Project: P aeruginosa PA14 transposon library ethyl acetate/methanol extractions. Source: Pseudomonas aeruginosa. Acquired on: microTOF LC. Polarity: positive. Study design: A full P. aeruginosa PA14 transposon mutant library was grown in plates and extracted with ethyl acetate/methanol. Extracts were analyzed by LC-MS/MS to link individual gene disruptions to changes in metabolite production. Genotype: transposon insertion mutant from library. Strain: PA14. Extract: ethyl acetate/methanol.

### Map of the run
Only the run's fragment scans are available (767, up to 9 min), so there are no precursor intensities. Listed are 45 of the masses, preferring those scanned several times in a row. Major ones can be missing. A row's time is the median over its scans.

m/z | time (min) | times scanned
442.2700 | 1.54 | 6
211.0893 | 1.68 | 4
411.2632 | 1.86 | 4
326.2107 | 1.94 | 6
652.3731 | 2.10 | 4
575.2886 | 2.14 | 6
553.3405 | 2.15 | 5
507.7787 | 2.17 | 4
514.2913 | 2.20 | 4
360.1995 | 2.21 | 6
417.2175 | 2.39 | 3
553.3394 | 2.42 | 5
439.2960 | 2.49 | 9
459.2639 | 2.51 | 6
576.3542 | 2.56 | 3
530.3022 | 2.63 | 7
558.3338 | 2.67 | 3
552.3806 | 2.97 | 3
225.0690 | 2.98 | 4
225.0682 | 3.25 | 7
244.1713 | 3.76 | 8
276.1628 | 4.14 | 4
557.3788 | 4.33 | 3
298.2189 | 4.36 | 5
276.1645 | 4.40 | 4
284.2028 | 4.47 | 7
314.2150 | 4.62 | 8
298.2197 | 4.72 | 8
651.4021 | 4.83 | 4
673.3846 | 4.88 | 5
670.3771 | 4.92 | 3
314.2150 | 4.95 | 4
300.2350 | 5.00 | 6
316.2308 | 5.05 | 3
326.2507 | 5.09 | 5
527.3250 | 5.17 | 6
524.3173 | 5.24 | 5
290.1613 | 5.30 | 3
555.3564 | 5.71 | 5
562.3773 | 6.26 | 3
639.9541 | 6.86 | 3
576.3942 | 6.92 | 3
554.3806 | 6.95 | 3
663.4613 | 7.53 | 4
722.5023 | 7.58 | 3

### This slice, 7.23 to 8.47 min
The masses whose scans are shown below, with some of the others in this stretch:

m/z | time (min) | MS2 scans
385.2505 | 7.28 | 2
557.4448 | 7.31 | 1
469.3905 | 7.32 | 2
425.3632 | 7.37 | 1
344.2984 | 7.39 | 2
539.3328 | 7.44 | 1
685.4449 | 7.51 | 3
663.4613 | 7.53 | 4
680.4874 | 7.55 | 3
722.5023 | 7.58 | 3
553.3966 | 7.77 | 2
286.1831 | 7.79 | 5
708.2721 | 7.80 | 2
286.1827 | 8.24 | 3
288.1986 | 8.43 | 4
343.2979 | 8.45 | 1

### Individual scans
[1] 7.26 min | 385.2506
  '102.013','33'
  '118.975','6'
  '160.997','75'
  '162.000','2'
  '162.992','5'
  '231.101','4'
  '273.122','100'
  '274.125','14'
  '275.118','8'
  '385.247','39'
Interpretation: Ion C19H37N4S2+, likely [M+H]+ of C19H36N4S2; structure open. (p = 0.71).
Peak assignments:
231.101 = C10H19N2S2+ (C9H18N2 lost)
273.122 = C11H21N4S2+ (C8H16 lost)
385.247 = C19H37N4S2+ (precursor)
Ranked candidates for C19H36N4S2 [M+H]+:
6-(dioctylamino)-1H-1,3,5-triazine-2,4-dithione, CCCCCCCCN(CCCCCCCC)c1nc(=S)[nH]c(=S)[nH]1: 0.10
6-[bis(2-ethylhexyl)amino]-1H-1,3,5-triazine-2,4-dithione, CCCCC(CC)CN(CC(CC)CCCC)c1nc(=S)[nH]c(=S)[nH]1: 0.06
other: 0.84

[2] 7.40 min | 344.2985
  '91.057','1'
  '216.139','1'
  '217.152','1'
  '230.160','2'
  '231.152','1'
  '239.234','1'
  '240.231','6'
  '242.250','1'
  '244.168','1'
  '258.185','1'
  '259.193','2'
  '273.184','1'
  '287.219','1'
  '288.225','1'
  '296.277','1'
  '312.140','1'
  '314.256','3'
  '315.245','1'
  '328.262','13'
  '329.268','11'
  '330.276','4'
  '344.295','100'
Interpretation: Ion formula probably C23H38NO+. A better scan would help confirm this. (p = 0.65).
Peak assignments:
216.139 = C14H18NO+ (C9H20 lost)
240.231 = C15H30NO+ (C8H8 lost)
242.250 = C15H32NO+ (C8H6 lost)
244.168 = C16H22NO+ (C7H16 lost)
258.185 = C17H24NO+ (C6H14 lost)
328.262 = C22H34NO+ (CH4 lost)
330.276 = C22H36NO+ (CH2 lost)
344.295 = C23H38NO+ (precursor)

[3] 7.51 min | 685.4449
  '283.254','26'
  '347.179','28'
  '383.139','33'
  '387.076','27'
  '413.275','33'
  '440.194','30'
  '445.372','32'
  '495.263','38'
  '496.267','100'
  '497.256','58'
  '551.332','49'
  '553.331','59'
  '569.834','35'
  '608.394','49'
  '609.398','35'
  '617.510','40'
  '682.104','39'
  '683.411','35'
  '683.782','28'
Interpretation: Ion C42H63NaO4P+, likely [M+Na]+ of C42H63O4P; structure open. This ion alone may not settle the call. (p = 0.72).
Peak assignments:
413.275 = C21H43NaO4P+

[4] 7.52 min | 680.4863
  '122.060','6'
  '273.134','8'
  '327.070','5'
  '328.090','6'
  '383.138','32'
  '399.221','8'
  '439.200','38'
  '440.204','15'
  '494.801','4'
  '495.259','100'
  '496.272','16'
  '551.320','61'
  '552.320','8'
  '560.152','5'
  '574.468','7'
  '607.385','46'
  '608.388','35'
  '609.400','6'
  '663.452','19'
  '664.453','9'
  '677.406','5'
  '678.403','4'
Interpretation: Comes out with scan 3, and the two masses fit one molecule, C42H63O4P, as [M+Na]+ there and [M+NH4]+ here. So this ion is probably C42H67NO4P+.
Peak assignments:
383.138 = C22H24O4P+
439.200 = C26H32O4P+
552.320 = C33H47NO4P+ (C9H20 lost)
607.385 = C38H56O4P+ (C4H11N lost)
608.388 = C37H55NO4P+ (C5H12 lost)
609.400 = C38H58O4P+ (C4H9N lost)
663.452 = C42H64O4P+ (NH3 lost)

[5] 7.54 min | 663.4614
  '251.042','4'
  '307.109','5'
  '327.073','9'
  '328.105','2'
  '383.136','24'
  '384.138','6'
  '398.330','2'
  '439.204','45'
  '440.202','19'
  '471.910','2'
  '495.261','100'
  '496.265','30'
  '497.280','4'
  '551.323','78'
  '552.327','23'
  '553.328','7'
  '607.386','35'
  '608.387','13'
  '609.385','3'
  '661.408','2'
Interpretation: Elutes with scan 3, and together they fit one molecule, C42H63O4P, as [M+Na]+ there and [M+H]+ here. [M+H]+ of C42H63O4P, probably Tris(2,4-di-tert-butylphenyl)phosphate, CC(C)(C)c1ccc(OP(=O)(Oc2ccc(C(C)(C)C)cc2C(C)(C)C)Oc2ccc(C(C)(C)C)cc2C(C)(C)C)c(C(C)(C)C)c1. (p = 0.83). Likely class: Organic phosphoric acids and derivatives.
Peak assignments:
439.204 = C26H32O4P+
495.261 = C30H40O4P+ (C12H24 lost)
497.280 = C30H42O4P+ (C12H22 lost)
551.323 = C34H48O4P+ (C8H16 lost)
607.386 = C38H56O4P+ (C4H8 lost)
Ranked candidates for C42H63O4P [M+H]+:
Tris(2,4-di-tert-butylphenyl)phosphate, CC(C)(C)c1ccc(OP(=O)(Oc2ccc(C(C)(C)C)cc2C(C)(C)C)Oc2ccc(C(C)(C)C)cc2C(C)(C)C)c(C(C)(C)C)c1: 0.83
other: 0.17

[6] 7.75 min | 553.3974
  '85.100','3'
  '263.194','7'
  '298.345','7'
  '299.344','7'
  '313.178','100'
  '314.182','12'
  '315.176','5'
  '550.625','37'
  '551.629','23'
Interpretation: Ion formula probably C30H58NaO5S+. A better scan would help confirm this. (p = 0.66).
Peak assignments:
313.178 = C15H30NaO3S+
Ranked candidates for C30H58O5S [M+Na]+:
Didodecyl 3,3'-sulphinylbispropionate, CCCCCCCCCCCCOC(=O)CC[S+]([O-])CCC(=O)OCCCCCCCCCCCC: 0.24
other: 0.76

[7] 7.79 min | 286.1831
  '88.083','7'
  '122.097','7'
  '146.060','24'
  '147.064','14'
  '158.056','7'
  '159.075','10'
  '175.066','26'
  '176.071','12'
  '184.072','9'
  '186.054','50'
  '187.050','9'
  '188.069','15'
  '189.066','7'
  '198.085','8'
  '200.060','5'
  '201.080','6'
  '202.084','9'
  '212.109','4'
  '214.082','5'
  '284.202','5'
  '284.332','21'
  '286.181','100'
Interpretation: Ion C18H24NO2+, likely [M+H]+ of C18H23NO2; structure open. A better scan would help confirm this. (p = 0.82).
Peak assignments:
122.097 = C8H12N+ (C10H12O2 lost)
146.060 = C9H8NO+ (C9H16O lost)
186.054 = C11H8NO2+ (C7H16 lost)
188.069 = C11H10NO2+ (C7H14 lost)
202.084 = C12H12NO2+ (C6H12 lost)
212.109 = C14H14NO+ (C4H10O lost)
286.181 = C18H24NO2+ (precursor)

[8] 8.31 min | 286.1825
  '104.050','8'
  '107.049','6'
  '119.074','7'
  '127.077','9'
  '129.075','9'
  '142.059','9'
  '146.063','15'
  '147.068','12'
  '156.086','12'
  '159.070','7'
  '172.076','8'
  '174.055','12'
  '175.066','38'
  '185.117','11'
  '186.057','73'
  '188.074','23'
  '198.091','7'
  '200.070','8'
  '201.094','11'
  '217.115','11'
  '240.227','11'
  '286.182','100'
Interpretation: Ion formula probably C18H24NO2+.

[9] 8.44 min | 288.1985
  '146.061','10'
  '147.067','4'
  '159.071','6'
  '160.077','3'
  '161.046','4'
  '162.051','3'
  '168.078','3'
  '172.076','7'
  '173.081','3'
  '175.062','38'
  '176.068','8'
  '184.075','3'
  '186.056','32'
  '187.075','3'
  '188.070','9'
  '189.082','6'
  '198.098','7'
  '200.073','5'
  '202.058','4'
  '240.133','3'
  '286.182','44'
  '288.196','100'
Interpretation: Probably not a sample metabolite as such: magnesium adduct ion, MgC14H29N2ONa+. (p = 0.58)

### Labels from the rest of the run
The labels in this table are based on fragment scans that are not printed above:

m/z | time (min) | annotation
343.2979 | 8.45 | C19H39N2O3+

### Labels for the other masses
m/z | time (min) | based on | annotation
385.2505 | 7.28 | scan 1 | probably C19H36N4S2 [M+H]+
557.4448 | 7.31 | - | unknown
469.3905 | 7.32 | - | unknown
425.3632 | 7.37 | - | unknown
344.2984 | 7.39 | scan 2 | tentatively C23H38NO+
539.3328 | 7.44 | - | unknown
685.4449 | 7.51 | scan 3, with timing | probably [M+Na]+ of the molecule that gives 663.4613 (likely Tris(2,4-di-tert-butylphenyl)phosphate), usually a lab contaminant
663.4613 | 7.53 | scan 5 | likely Tris(2,4-di-tert-butylphenyl)phosphate, C42H63O4P [M+H]+, usually a lab contaminant
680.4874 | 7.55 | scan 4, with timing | probably [M+NH4]+ of the molecule that gives 663.4613 (likely Tris(2,4-di-tert-butylphenyl)phosphate), usually a lab contaminant
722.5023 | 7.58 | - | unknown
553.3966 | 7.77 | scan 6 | tentatively C30H58NaO5S+
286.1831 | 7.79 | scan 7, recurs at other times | probably C18H23NO2 [M+H]+ (perhaps background, or a peak's tail)
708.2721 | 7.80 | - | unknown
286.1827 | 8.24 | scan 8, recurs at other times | tentatively C18H24NO2+ (perhaps background, or a peak's tail)
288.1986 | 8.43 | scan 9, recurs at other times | probably a magnesium adduct ion (perhaps background, or a peak's tail)

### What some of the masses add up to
- At 7.53 min, 3 masses probably come from one molecule, likely Tris(2,4-di-tert-butylphenyl)phosphate (C42H63O4P), usually a lab contaminant: 663.4613 [M+H]+, 685.4449 [M+Na]+ and 680.4874 [M+NH4]+.